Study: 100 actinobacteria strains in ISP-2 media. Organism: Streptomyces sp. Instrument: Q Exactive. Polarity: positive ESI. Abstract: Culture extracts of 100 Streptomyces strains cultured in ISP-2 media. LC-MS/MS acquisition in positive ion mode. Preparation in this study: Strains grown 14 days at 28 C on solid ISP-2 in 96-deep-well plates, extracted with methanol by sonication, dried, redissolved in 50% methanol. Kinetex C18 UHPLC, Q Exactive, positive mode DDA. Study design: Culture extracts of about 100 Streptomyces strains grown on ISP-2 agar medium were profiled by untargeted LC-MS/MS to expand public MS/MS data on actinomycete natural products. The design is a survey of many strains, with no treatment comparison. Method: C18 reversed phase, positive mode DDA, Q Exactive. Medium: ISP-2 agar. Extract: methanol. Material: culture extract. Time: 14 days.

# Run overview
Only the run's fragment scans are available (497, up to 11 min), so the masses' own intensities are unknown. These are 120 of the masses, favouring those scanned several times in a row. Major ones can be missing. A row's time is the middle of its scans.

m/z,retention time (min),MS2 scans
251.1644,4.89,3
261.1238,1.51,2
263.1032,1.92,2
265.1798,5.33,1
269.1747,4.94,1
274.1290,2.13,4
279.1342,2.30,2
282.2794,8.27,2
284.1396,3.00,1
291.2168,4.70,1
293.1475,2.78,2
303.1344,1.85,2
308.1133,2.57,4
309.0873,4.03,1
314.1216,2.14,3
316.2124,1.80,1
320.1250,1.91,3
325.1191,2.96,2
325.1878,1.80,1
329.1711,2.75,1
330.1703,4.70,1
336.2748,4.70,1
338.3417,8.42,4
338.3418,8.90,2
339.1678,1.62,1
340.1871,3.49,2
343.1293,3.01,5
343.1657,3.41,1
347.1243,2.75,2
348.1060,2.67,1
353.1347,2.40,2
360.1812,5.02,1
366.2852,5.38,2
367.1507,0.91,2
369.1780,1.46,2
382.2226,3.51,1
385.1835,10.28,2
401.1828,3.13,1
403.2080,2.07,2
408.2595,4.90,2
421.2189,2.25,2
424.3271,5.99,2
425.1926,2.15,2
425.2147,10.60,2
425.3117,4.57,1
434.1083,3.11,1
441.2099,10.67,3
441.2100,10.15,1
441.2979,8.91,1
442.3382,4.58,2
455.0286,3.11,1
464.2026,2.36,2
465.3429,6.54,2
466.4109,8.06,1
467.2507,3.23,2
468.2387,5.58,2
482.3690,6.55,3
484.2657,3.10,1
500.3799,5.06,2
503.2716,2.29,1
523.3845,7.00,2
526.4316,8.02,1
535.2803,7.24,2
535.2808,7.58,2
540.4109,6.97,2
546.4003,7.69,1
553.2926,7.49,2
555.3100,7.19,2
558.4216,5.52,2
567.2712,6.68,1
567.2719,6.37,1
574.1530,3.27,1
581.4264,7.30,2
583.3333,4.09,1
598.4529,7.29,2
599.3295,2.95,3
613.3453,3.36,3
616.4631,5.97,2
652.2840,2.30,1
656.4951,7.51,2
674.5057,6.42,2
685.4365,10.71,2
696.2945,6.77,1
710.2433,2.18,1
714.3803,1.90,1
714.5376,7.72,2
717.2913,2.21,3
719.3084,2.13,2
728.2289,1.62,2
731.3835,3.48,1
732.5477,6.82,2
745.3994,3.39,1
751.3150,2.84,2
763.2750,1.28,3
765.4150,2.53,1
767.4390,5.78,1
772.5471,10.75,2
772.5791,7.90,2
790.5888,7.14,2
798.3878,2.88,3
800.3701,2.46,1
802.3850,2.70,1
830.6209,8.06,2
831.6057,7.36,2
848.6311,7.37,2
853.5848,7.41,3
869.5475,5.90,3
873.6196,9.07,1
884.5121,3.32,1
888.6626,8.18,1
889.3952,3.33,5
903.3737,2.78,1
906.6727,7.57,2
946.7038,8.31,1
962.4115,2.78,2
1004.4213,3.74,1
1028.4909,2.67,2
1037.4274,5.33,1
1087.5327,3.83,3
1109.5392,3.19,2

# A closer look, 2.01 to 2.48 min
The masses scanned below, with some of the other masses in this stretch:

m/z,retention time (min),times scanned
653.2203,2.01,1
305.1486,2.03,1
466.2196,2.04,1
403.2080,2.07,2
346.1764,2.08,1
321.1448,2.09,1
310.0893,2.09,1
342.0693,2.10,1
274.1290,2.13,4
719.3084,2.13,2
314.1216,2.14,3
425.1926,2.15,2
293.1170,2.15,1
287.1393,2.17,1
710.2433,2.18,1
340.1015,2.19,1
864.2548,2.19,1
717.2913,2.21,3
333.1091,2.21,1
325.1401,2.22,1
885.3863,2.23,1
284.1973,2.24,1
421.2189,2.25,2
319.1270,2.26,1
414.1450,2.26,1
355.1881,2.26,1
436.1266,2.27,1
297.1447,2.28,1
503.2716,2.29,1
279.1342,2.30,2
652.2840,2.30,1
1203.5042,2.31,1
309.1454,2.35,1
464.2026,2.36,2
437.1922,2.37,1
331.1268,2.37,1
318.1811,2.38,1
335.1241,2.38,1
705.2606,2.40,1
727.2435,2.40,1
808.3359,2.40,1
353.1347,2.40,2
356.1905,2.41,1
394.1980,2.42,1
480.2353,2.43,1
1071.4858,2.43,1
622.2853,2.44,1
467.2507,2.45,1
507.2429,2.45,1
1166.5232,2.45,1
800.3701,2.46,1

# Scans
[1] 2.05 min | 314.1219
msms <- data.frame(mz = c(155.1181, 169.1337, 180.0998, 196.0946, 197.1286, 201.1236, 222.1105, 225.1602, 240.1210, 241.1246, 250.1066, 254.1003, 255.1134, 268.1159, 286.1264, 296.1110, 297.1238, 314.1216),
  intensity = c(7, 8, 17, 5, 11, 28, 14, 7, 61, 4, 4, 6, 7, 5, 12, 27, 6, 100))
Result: Mass differences fit H2O to 296.1110, CO to 286.1264, C2H4O2 to 254.1003, C2H2O3 to 240.1210. By mass alone: 155.1181 C8H15N2O+.

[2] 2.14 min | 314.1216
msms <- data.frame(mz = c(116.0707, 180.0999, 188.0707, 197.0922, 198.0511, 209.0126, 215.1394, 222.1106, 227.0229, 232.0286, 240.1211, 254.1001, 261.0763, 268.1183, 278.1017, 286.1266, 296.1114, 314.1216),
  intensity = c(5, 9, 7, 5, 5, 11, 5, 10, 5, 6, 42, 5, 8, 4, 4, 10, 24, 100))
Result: Mass differences fit H2O to 296.1114, CO to 286.1266, C2H4O2 to 254.1001, C2H2O3 to 240.1211. Formula candidates: C14H20NO7+ 0.69; C12H21NNaO7+ 0.24. Top candidate: [M+H]+ of C14H19NO7. Under C14H20NO7+: fragment formulas: 296.1114 C14H18NO6+, 278.1017 C14H16NO5+, 268.1183 C13H18NO5+, 261.0763 C14H13O5+, 188.0707 C11H10NO2+, 116.0707 C5H10NO2+.

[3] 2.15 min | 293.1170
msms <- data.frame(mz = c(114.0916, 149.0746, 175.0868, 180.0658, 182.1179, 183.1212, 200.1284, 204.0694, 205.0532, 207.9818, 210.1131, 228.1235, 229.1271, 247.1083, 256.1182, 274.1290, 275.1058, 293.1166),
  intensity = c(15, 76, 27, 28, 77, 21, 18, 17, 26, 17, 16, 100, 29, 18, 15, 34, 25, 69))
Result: Mass differences fit H2O to 275.1058. Formula candidates: C11H21N2O5S+ 0.51. Top candidate: [M+H]+ of C11H20N2O5S. Under C11H21N2O5S+: assigned ions: 275.1058 C11H19N2O4S+, 228.1235 C11H18NO4+, 210.1131 C11H16NO3+, 205.0532 C8H13O4S+, 204.0694 C8H14NO3S+, 200.1284 C10H18NO3+, 182.1179 C10H16NO2+, 180.0658 C9H10NO3+, 175.0868 C10H11N2O+, 149.0746 C5H13N2OS+, 114.0916 C6H12NO+.

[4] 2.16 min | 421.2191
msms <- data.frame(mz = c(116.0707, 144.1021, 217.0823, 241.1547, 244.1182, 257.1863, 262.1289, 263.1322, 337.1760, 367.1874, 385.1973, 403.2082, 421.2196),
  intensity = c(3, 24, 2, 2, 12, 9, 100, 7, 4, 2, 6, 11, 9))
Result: Tentative composition C18H33N2O9+. Another ion of the same compound would help confirm this. Confidence 0.63.
Peaks: 421.2196 precursor; 403.2082 C18H31N2O8+ (H2O lost); 385.1973 C18H29N2O7+ (2 H2O lost); 337.1760 C17H25N2O5+; 262.1289 C11H20NO6+; 257.1863 C13H25N2O3+; 244.1182 C11H18NO5+; 144.1021 C7H14NO2+

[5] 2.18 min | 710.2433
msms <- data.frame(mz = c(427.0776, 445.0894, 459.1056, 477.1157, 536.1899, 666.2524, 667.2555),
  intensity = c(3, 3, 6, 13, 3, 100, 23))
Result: Mass differences fit CO2 to 666.2524. Formula candidates: C29H45NO17P+ 0.11.

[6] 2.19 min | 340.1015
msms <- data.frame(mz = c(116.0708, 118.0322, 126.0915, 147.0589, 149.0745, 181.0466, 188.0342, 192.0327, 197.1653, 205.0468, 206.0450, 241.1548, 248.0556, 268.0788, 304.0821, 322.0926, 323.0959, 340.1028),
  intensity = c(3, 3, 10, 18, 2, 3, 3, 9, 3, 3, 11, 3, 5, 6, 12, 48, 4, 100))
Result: By mass alone: 126.0915 C7H12NO+, 116.0708 C5H10NO2+.

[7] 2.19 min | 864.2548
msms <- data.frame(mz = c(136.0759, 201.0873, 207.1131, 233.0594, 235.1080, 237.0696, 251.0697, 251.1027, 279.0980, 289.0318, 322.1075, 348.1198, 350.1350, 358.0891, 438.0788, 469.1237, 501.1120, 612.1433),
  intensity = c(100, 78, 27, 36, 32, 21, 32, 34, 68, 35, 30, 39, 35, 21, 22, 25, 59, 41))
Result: By mass alone: 136.0759 C8H10NO+. Commonly read as 136.0759 (tyrosine immonium), though other structures fit.

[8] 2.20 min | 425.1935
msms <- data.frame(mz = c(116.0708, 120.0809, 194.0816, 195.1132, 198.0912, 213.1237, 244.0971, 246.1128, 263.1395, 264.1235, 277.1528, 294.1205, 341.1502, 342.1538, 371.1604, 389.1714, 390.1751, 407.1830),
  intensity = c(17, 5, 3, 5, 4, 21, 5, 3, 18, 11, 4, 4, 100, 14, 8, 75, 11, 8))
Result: Likely formula C20H28N2O8 ([M+H]+, ion C20H29N2O8+). Confidence 0.96.
Peaks: 407.1830 C20H27N2O7+ (H2O lost); 389.1714 C20H25N2O6+ (2 H2O lost); 371.1604 C20H23N2O5+ (3 H2O lost); 341.1502 C19H21N2O4+; 264.1235 C14H18NO4+; 263.1395 C14H19N2O3+; 244.0971 C14H14NO3+; 213.1237 C10H17N2O3+; 195.1132 C10H15N2O2+; 120.0809 C8H10N+; 116.0708 C5H10NO2+
Chance of each structure for C20H28N2O8 [M+H]+: O=C(CNC(Cc1ccccc1)C(=O)N1CCCC1C(=O)O)C(O)C(O)C(O)CO (in silico): 0.16; O=C(O)C1CCCN1C(=O)C(Cc1ccccc1)NCC1(O)OC(CO)C(O)C1O (in silico): 0.03; something else: 0.81

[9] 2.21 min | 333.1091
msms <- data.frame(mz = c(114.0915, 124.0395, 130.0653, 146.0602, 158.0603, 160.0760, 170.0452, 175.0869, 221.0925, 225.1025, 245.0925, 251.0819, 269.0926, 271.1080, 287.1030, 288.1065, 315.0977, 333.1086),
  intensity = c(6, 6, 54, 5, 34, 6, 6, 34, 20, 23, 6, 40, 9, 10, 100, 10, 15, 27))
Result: Likely formula C16H16N2O6 ([M+H]+, ion C16H17N2O6+). Confidence 0.75.
Peaks: 333.1086 precursor; 315.0977 C16H15N2O5+ (H2O lost); 287.1030 C15H15N2O4+ (CH2O2 lost); 271.1080 C15H15N2O3+ (CH2O3 lost); 269.0926 C15H13N2O3+ (CH2O2 + H2O lost); 251.0819 C15H11N2O2+; 245.0925 C13H13N2O3+ (C3H4O3 lost); 225.1025 C14H13N2O+; 221.0925 C11H13N2O3+; 175.0869 C10H11N2O+; 170.0452 C7H8NO4+; 160.0760 C10H10NO+; 158.0603 C10H8NO+; 146.0602 C9H8NO+; 130.0653 C9H8N+; 124.0395 C6H6NO2+; 114.0915 C6H12NO+

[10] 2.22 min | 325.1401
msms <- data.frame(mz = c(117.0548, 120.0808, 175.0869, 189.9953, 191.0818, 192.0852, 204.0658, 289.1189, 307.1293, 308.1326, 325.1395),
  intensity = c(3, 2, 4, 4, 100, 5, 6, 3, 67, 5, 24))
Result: Likely Quinoxalinedione + 2Methyl +, Cc1cc2[nH]c(=O)c(=O)n(CC(O)C(O)C(O)CO)c2cc1C (C15H20N2O6, [M+H]+). Confidence 0.81. Class: Diazanaphthalenes.
Peaks: 325.1395 precursor; 307.1293 C15H19N2O5+ (H2O lost); 204.0658 C11H10NO3+; 191.0818 C10H11N2O2+ (*n1c(=O)c(=O)[nH]c2cc(C)c(C)cc21); 175.0869 C10H11N2O+
Chance of each structure for C15H20N2O6 [M+H]+: Quinoxalinedione + 2Methyl +, Cc1cc2[nH]c(=O)c(=O)n(CC(O)C(O)C(O)CO)c2cc1C: 0.81; something else: 0.19

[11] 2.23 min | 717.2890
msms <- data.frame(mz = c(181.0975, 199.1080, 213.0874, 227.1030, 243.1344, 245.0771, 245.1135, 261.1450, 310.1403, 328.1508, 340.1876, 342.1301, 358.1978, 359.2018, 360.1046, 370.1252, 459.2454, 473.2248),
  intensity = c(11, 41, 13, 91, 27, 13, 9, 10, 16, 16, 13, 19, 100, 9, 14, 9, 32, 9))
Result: No confident match or formula.

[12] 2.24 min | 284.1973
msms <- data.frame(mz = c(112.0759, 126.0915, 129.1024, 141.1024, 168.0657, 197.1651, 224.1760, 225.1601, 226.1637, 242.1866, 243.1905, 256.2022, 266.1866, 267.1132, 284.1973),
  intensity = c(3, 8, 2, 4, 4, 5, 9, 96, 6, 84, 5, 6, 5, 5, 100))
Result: Likely formula C14H25N3O3 ([M+H]+, ion C14H26N3O3+). Confidence 0.72.
Peaks: 284.1973 precursor; 266.1866 C14H24N3O2+ (H2O lost); 256.2022 C13H26N3O2+ (CO lost); 242.1866 C12H24N3O2+ (C2H2O lost); 225.1601 C12H21N2O2+ (C2H5NO lost); 224.1760 C12H22N3O+ (C2H4O2 lost); 197.1651 C11H21N2O+ (C3H5NO2 lost); 168.0657 C8H10NO3+; 126.0915 C7H12NO+
Chance of each structure for C14H25N3O3 [M+H]+: CC(=O)NCCCCC1NC(=O)C(CC(C)C)NC1=O (in silico): 0.13; something else: 0.87

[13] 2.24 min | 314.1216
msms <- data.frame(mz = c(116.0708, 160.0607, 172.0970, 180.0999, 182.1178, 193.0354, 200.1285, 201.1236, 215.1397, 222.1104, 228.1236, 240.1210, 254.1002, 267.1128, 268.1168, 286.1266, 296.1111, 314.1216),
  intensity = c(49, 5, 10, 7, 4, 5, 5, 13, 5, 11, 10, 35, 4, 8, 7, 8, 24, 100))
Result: Mass differences fit H2O to 296.1111, CO to 286.1266, CH2O2 to 268.1168, C2H2O3 to 240.1210. Formula candidates: C12H21NNaO7+ 0.87. Top candidate: [M+Na]+ of C12H21NO7. Under C12H21NNaO7+: fragments: 296.1111 C12H19NNaO6+, 286.1266 C11H21NNaO6+, 268.1168 C11H19NNaO5+, 254.1002 C10H17NNaO5+, 240.1210 C10H19NNaO4+, 228.1236 C11H18NO4+, 222.1104 C10H17NNaO3+, 200.1285 C10H18NO3+, 193.0354 C6H9O7+, 182.1178 C10H16NO2+, 180.0999 C8H15NNaO2+, 172.0970 C8H14NO3+, 160.0607 C6H10NO4+, 116.0708 C5H10NO2+.

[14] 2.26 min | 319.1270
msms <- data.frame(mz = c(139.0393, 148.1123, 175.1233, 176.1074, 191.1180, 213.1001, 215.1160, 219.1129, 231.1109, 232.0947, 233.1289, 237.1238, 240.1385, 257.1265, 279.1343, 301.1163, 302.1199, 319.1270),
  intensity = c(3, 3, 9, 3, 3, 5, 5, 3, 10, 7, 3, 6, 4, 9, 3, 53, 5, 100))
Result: Likely formula C14H20N2O5 ([M+Na]+, ion C14H20N2NaO5+). Confidence 0.85.
Peaks: 319.1270 precursor; 301.1163 C14H18N2NaO4+ (H2O lost); 279.1343 C14H19N2O4+ (HNaO lost); 257.1265 C13H18N2NaO2+ (CH2O3 lost); 237.1238 C12H17N2O3+ (C2H3NaO2 lost); 233.1289 C13H17N2O2+ (CH3NaO3 lost); 232.0947 C11H15NNaO3+ (C3H5NO2 lost); 231.1109 C11H16N2NaO2+ (C3H4O3 lost); 219.1129 C12H15N2O2+; 215.1160 C11H16N2NaO+; 213.1001 C11H14N2NaO+; 191.1180 C11H15N2O+; 176.1074 C11H14NO+; 175.1233 C11H15N2+; 148.1123 C10H14N+; 139.0393 C7H7O3+
Chance of each structure for C14H20N2O5 [M+Na]+: CC(=O)NC(CCCCn1c(C=O)ccc1CO)C(=O)O (in silico): 0.16; CC=CC1CC(C(=O)O)N2C(=O)CC(O)C(NC(C)=O)C12: 0.07; CC(=O)NC(CCCC[n+]1cc([O-])ccc1CO)C(=O)O: 0.03; something else: 0.74

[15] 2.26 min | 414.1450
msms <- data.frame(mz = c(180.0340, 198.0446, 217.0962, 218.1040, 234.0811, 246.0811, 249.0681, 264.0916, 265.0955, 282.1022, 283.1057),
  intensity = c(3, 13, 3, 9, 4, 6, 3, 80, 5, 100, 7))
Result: Likely formula C16H23N5O6S ([M+H]+, ion C16H24N5O6S+). Confidence 0.98.
Peaks: 282.1022 C11H16N5O2S+; 264.0916 C11H14N5OS+; 246.0811 C11H12N5S+; 234.0811 C10H12N5S+; 218.1040 C10H12N5O+; 198.0446 C6H8N5OS+

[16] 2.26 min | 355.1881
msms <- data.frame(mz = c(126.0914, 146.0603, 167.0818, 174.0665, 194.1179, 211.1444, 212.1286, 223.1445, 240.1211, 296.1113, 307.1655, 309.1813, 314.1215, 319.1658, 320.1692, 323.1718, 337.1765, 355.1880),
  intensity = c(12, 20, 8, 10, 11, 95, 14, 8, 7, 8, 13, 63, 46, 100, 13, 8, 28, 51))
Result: Likely formula C17H26N2O6 ([M+H]+, ion C17H27N2O6+). Confidence 0.83.
Peaks: 355.1880 precursor; 337.1765 C17H25N2O5+ (H2O lost); 319.1658 C17H23N2O4+ (2 H2O lost); 309.1813 C16H25N2O4+ (CH2O2 lost); 307.1655 C16H23N2O4+ (CH4O2 lost); 296.1113 C14H18NO6+ (C3H9N lost); 223.1445 C12H19N2O2+; 212.1286 C11H18NO3+; 211.1444 C11H19N2O2+; 194.1179 C11H16NO2+; 167.0818 C8H11N2O2+; 146.0603 C9H8NO+; 126.0914 C7H12NO+
Chance of each structure for C17H26N2O6 [M+H]+: CC(C)CC1C(=O)N2CCCC2C2(O)OC(C(=O)O)(C(C)C)C(=O)N12: 0.27; something else: 0.73

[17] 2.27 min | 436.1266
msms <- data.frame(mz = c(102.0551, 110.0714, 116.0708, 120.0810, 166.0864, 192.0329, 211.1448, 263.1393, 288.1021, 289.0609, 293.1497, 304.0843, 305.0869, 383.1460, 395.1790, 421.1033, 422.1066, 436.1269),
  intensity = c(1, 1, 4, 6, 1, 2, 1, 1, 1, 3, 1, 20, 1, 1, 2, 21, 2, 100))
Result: Elutes with scan 15, and together they fit one molecule, C16H23N5O6S, as [M+H]+ there and [M+Na]+ here. That would make the ion C16H23N5NaO6S+.
Peaks: 436.1269 precursor; 421.1033 C15H20N5NaO6S+•; 304.0843 C11H15N5NaO2S+; 263.1393 C14H19N2O3+; 120.0810 C8H10N+; 116.0708 C5H10NO2+

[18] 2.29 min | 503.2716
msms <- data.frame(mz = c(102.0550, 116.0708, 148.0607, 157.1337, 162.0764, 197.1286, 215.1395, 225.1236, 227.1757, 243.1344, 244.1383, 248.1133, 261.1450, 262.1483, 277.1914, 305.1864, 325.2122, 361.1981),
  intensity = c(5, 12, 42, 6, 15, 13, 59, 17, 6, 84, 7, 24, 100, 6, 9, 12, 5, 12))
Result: Likely formula C22H38N4O9 ([M+H]+, ion C22H39N4O9+). Confidence 0.97.
Peaks: 361.1981 C16H29N2O7+; 325.2122 C17H29N2O4+; 305.1864 C17H25N2O3+; 277.1914 C16H25N2O2+; 261.1450 C11H21N2O5+; 248.1133 C10H18NO6+; 243.1344 C11H19N2O4+; 227.1757 C12H23N2O2+; 225.1236 C11H17N2O3+; 215.1395 C10H19N2O3+; 197.1286 C10H17N2O2+; 162.0764 C6H12NO4+; 157.1337 C8H17N2O+; 148.0607 C5H10NO4+; 116.0708 C5H10NO2+; 102.0550 C4H8NO2+

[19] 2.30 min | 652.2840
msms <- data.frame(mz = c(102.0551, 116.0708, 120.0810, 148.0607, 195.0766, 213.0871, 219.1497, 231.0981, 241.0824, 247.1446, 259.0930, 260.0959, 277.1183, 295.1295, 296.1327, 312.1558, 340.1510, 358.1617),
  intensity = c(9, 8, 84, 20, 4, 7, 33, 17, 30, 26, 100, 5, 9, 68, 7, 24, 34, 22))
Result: Tentative composition C29H42N5O12+. Confidence 0.57.
Peaks: 358.1617 C15H24N3O7+; 340.1510 C15H22N3O6+; 312.1558 C14H22N3O5+; 295.1295 C14H19N2O5+; 277.1183 C14H17N2O4+; 259.0930 C10H15N2O6+; 247.1446 C14H19N2O2+; 241.0824 C10H13N2O5+; 231.0981 C9H15N2O5+; 219.1497 C13H19N2O+; 213.0871 C9H13N2O4+; 195.0766 C9H11N2O3+; 148.0607 C5H10NO4+; 120.0810 C8H10N+; 116.0708 C5H10NO2+; 102.0551 C4H8NO2+
Chance of each structure for C29H41N5O12 [M+H]+: CCC(C)C(N)C(=O)NC(CC(=O)O)C(=O)NC(CCC(=O)O)C(=O)NC(CCC(=O)O)C(=O)NC(Cc1ccccc1)C(=O)O (in silico): 0.04; CC(C)CC(NC(=O)C(CC(=O)O)NC(=O)C(C)NC(=O)C(C)O)C(=O)NC(CC(=O)O)C(=O)NC(Cc1ccccc1)C(=O)O (in silico): 0.03; CC(C)CC(N)C(=O)NC(CC(=O)O)C(=O)NC(CCC(=O)O)C(=O)NC(CCC(=O)O)C(=O)NC(Cc1ccccc1)C(=O)O (in silico): 0.03; something else: 0.90

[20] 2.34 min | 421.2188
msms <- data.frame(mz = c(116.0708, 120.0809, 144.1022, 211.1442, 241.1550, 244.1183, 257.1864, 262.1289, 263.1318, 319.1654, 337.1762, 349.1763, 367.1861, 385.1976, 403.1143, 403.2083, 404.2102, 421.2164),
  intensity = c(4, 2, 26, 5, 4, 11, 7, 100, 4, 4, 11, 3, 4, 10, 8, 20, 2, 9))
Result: Mass differences fit H2O to 403.2083, 2 H2O to 385.1976. Formula candidates: C18H33N2O9+ 0.60. Top candidate: [M+H]+ of C18H32N2O9. Under C18H33N2O9+: assigned product ions: 403.2083 C18H31N2O8+, 385.1976 C18H29N2O7+, 337.1762 C17H25N2O5+, 262.1289 C11H20NO6+, 257.1864 C13H25N2O3+, 244.1183 C11H18NO5+, 241.1550 C12H21N2O3+, 211.1442 C11H19N2O2+, 144.1022 C7H14NO2+.

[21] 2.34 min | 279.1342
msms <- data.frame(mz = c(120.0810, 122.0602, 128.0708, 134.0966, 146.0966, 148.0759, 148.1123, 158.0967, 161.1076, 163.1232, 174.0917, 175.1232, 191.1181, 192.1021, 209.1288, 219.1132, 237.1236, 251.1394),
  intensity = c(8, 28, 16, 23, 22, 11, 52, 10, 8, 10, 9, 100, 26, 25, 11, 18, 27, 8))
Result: Elutes with scan 14, and together they fit one molecule, C14H20N2O5, as [M+Na]+ there and [M+H-H2O]+ here. That would make the ion C14H19N2O4+.
Peaks: 251.1394 C13H19N2O3+ (CO lost); 237.1236 C12H17N2O3+ (C2H2O lost); 219.1132 C12H15N2O2+ (C2H4O2 lost); 209.1288 C11H17N2O2+ (C3H2O2 lost); 192.1021 C11H14NO2+ (C3H5NO2 lost); 191.1181 C11H15N2O+ (C3H4O3 lost); 175.1232 C11H15N2+; 174.0917 C11H12NO+; 163.1232 C10H15N2+; 161.1076 C10H13N2+; 158.0967 C11H12N+; 148.1123 C10H14N+; 148.0759 C9H10NO+; 146.0966 C10H12N+; 134.0966 C9H12N+; 128.0708 C6H10NO2+; 122.0602 C7H8NO+; 120.0810 C8H10N+

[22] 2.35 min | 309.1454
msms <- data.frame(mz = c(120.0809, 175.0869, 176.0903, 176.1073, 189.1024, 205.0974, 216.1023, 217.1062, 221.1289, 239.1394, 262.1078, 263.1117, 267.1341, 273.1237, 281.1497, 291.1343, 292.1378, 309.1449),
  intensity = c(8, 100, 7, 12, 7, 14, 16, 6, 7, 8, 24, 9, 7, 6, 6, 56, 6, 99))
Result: Tentative composition C15H21N2O5+. This spectrum alone may not be enough to confirm it. Confidence 0.61.
Peaks: 309.1449 precursor; 291.1343 C15H19N2O4+ (H2O lost); 281.1497 C14H21N2O4+ (CO lost); 273.1237 C15H17N2O3+ (2 H2O lost); 267.1341 C13H19N2O4+ (C2H2O lost); 262.1078 C14H16NO4+ (CH5NO lost); 239.1394 C12H19N2O3+ (C3H2O2 lost); 221.1289 C12H17N2O2+ (C3H4O3 lost); 216.1023 C13H14NO2+ (C2H7NO3 lost); 205.0974 C11H13N2O2+; 189.1024 C11H13N2O+; 176.1073 C11H14NO+; 175.0869 C10H11N2O+; 120.0809 C8H10N+
Chance of each structure for C15H20N2O5 [M+H]+: Caffeoyl lysine, NC(CCCCNC(=O)C=Cc1ccc(O)c(O)c1)C(=O)O: 0.30; NCCCCC(NC(=O)C=Cc1ccc(O)c(O)c1)C(=O)O (in silico): 0.04; something else: 0.66

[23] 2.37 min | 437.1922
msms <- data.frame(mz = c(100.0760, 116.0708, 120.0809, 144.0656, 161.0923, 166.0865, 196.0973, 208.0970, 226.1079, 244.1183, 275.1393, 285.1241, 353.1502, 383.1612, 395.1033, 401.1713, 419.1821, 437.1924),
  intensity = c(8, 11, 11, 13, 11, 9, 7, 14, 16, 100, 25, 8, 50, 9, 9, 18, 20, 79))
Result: Tentative composition C21H29N2O8+. Confidence 0.79. Class: Carboxylic acids and derivatives.
Peaks: 437.1924 precursor; 419.1821 C21H27N2O7+ (H2O lost); 401.1713 C21H25N2O6+ (2 H2O lost); 383.1612 C21H23N2O5+ (3 H2O lost); 353.1502 C20H21N2O4+; 285.1241 C16H17N2O3+; 275.1393 C15H19N2O3+; 244.1183 C11H18NO5+; 226.1079 C11H16NO4+; 208.0970 C11H14NO3+; 196.0973 C10H14NO3+; 166.0865 C9H12NO2+; 161.0923 C6H13N2O3+; 144.0656 C6H10NO3+; 120.0809 C8H10N+; 116.0708 C5H10NO2+; 100.0760 C5H10NO+

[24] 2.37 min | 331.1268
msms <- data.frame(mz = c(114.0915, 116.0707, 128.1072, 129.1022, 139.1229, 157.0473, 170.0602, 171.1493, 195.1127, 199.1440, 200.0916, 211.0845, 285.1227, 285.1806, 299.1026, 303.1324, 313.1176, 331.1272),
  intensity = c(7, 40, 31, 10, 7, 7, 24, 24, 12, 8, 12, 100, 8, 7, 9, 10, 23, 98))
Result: Mass differences fit H2O to 313.1176. By mass alone: 171.1493 C9H19N2O+, 139.1229 C8H15N2+, 128.1072 C7H14NO+, 116.0707 C5H10NO2+, 114.0915 C6H12NO+. Formula candidates: C15H20N2NaO5+ 0.13.

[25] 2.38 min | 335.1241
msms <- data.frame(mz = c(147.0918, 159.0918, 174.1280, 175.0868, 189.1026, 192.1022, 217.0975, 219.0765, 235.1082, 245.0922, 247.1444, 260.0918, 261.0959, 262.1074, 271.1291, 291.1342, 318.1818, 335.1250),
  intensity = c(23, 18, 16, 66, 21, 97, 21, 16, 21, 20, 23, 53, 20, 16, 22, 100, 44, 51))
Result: Tentative composition C16H19N2O6+. Confidence 0.66.
Peaks: 335.1250 precursor; 291.1342 C15H19N2O4+ (CO2 lost); 262.1074 C14H16NO4+ (C2H3NO2 lost); 260.0918 C14H14NO4+ (C2H5NO2 lost); 247.1444 C14H19N2O2+ (C2O4 lost); 245.0922 C13H13N2O3+ (C3H6O3 lost); 235.1082 C12H15N2O3+; 219.0765 C11H11N2O3+; 217.0975 C12H13N2O2+; 192.1022 C11H14NO2+; 189.1026 C11H13N2O+; 175.0868 C10H11N2O+; 174.1280 C12H16N+; 159.0918 C10H11N2+; 147.0918 C9H11N2+
Chance of each structure for C16H18N2O6 [M+H]+: Succinimidyl 4-(N-maleimidomethyl)cyclohexane-1-carboxylate, O=C(ON1C(=O)CCC1=O)C1CCC(CN2C(=O)C=CC2=O)CC1: 0.23; something else: 0.77

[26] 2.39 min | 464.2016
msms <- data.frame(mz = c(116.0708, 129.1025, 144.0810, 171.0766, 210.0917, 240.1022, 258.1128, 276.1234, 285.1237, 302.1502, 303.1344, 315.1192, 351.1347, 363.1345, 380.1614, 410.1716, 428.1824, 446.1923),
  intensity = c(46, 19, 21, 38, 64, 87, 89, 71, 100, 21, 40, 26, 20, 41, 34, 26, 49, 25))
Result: Likely formula C22H29N3O8 ([M+H]+, ion C22H30N3O8+). Confidence 0.89.
Peaks: 446.1923 C22H28N3O7+ (H2O lost); 428.1824 C22H26N3O6+ (2 H2O lost); 410.1716 C22H24N3O5+ (3 H2O lost); 380.1614 C21H22N3O4+; 363.1345 C21H19N2O4+; 351.1347 C20H19N2O4+; 315.1192 C13H19N2O7+; 303.1344 C16H19N2O4+; 302.1502 C16H20N3O3+; 285.1237 C16H17N2O3+; 276.1234 C15H18NO4+; 258.1128 C15H16NO3+; 240.1022 C15H14NO2+; 210.0917 C14H12NO+; 171.0766 C7H11N2O3+; 144.0810 C10H10N+; 129.1025 C6H13N2O+; 116.0708 C5H10NO2+

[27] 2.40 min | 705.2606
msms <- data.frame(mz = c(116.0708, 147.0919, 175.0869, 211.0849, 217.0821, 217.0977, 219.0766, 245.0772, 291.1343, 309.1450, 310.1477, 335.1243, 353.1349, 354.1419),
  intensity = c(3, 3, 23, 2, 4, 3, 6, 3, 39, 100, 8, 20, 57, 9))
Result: Tentatively Cc1cc2nc(C(=O)O)c(=O)n(CC(O)C(O)C(O)CO)c2cc1C (C16H20N2O7, [2M+H]+). Another ion of the same compound would help confirm this. Confidence 0.57.
Peaks: 353.1349 C16H21N2O7+; 335.1243 C16H19N2O6+; 309.1450 C15H21N2O5+; 291.1343 C15H19N2O4+; 219.0766 C11H11N2O3+; 217.0821 C8H13N2O5+; 175.0869 C10H11N2O+

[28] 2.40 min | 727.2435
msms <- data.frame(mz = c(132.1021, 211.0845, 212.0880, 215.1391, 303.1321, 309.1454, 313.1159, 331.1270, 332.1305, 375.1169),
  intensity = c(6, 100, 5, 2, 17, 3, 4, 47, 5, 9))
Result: Elutes with scan 27, and together they fit one molecule, C16H20N2O7, as [2M+H]+ there and [2M+Na]+ here. Tentatively Cc1cc2nc(C(=O)O)c(=O)n(CC(O)C(O)C(O)CO)c2cc1C (C16H20N2O7, [2M+Na]+). Another ion of the same compound would help confirm this. Confidence 0.61.
Peaks: 303.1321 C14H20N2NaO4+; 211.0845 C11H12N2NaO+; 132.1021 C6H14NO2+

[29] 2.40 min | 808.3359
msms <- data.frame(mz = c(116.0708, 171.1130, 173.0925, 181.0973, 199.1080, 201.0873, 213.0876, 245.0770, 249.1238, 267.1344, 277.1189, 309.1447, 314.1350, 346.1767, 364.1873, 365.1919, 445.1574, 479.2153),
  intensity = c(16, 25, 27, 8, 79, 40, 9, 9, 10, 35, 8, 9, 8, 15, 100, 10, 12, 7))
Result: By mass alone: 116.0708 C5H10NO2+.

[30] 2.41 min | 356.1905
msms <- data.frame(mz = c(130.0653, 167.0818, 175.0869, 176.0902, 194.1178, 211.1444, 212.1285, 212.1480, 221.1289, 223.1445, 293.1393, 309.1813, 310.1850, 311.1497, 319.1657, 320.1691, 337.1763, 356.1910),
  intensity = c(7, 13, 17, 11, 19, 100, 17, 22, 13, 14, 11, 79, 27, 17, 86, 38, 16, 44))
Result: Tentative composition C14H30NO9+. This spectrum alone may not be enough to confirm it.

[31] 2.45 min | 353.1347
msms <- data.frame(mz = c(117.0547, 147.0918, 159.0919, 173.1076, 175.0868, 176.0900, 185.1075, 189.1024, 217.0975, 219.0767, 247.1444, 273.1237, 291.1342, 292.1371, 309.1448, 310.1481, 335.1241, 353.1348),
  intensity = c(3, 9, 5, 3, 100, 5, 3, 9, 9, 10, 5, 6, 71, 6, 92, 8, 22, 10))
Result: Elutes with scan 27, and together they fit one molecule, C16H20N2O7, as [2M+H]+ there and [M+H]+ here. Likely Cc1cc2nc(C(=O)O)c(=O)n(CC(O)C(O)C(O)CO)c2cc1C (C16H20N2O7, [M+H]+). Confidence 0.70.
Peaks: 353.1348 precursor; 335.1241 C16H19N2O6+ (H2O lost); 309.1448 C15H21N2O5+ (CO2 lost); 291.1342 C15H19N2O4+ (CH2O3 lost); 273.1237 C15H17N2O3+ (CH4O4 lost); 247.1444 C14H19N2O2+; 219.0767 C11H11N2O3+ (*n1c(=O)c(C(=O)O)nc2cc(C)c(C)cc21); 217.0975 C12H13N2O2+; 189.1024 C11H13N2O+; 175.0868 C10H11N2O+; 159.0919 C10H11N2+; 147.0918 C9H11N2+
Chance of each structure for C16H20N2O7 [M+H]+: Cc1cc2nc(C(=O)O)c(=O)n(CC(O)C(O)C(O)CO)c2cc1C: 0.70; something else: 0.30

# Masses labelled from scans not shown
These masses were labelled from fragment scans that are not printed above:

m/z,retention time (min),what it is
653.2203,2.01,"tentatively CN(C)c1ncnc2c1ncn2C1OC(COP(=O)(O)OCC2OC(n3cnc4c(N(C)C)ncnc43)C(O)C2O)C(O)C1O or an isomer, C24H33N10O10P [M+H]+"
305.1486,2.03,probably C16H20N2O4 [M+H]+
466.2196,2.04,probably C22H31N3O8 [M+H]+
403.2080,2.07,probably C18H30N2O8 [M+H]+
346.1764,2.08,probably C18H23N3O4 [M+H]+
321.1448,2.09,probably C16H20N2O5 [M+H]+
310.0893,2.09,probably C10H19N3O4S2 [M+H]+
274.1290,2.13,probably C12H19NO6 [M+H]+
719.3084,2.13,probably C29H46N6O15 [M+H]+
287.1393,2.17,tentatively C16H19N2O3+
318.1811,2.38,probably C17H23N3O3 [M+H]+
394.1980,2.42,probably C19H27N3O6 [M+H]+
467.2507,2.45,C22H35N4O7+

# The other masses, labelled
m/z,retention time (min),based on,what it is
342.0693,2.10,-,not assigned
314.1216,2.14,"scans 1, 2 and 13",not assigned
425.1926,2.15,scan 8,probably C20H28N2O8 [M+H]+
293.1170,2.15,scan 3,not assigned
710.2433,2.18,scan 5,not assigned
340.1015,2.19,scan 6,not assigned
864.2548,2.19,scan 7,not assigned
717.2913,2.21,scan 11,not assigned
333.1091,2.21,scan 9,probably C16H16N2O6 [M+H]+
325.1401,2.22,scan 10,"likely Quinoxalinedione + 2Methyl +, C15H20N2O6 [M+H]+"
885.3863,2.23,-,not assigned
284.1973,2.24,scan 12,probably C14H25N3O3 [M+H]+
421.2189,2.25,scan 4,tentatively C18H33N2O9+
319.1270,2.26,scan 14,probably C14H20N2O5 [M+Na]+
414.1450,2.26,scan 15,probably C16H23N5O6S [M+H]+
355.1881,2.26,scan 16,probably C17H26N2O6 [M+H]+
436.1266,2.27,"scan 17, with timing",probably [M+Na]+ of the molecule that gives 414.1450 (C16H23N5O6S)
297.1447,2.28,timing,probably [M+H]+ of the molecule that gives 319.1270 (C14H20N2O5)
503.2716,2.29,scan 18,probably C22H38N4O9 [M+H]+
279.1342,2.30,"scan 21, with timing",probably [M+H-H2O]+ of the molecule that gives 319.1270 (C14H20N2O5)
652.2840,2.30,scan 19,tentatively C29H42N5O12+
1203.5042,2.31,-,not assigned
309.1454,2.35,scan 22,tentatively C15H21N2O5+
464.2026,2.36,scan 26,probably C22H29N3O8 [M+H]+
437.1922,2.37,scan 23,tentatively C21H29N2O8+
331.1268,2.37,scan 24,not assigned
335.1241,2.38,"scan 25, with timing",probably [M+H-H2O]+ of the molecule that gives 353.1347 (C16H20N2O7)
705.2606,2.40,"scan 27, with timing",probably [2M+H]+ of the molecule that gives 353.1347 (C16H20N2O7)
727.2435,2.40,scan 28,"tentatively Cc1cc2nc(C(=O)O)c(=O)n(CC(O)C(O)C(O)CO)c2cc1C, C16H20N2O7 [2M+Na]+"
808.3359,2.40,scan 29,not assigned
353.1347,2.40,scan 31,"likely Cc1cc2nc(C(=O)O)c(=O)n(CC(O)C(O)C(O)CO)c2cc1C, C16H20N2O7 [M+H]+"
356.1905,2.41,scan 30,tentatively C14H30NO9+
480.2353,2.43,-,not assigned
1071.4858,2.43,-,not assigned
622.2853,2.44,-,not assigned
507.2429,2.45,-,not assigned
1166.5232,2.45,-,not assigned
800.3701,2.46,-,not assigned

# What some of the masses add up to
- At 2.26 min, 3 masses probably come from one molecule, C14H20N2O5: 319.1270 [M+Na]+, 297.1447 [M+H]+ and 279.1342 [M+H-H2O]+.
- At 2.26 min, 2 masses probably come from one molecule, C16H23N5O6S: 414.1450 [M+H]+ and 436.1266 [M+Na]+.
- At 2.40 min, 3 masses probably come from one molecule, likely Cc1cc2nc(C(=O)O)c(=O)n(CC(O)C(O)C(O)CO)c2cc1C (C16H20N2O7): 353.1347 [M+H]+, 335.1241 [M+H-H2O]+ and 705.2606 [2M+H]+.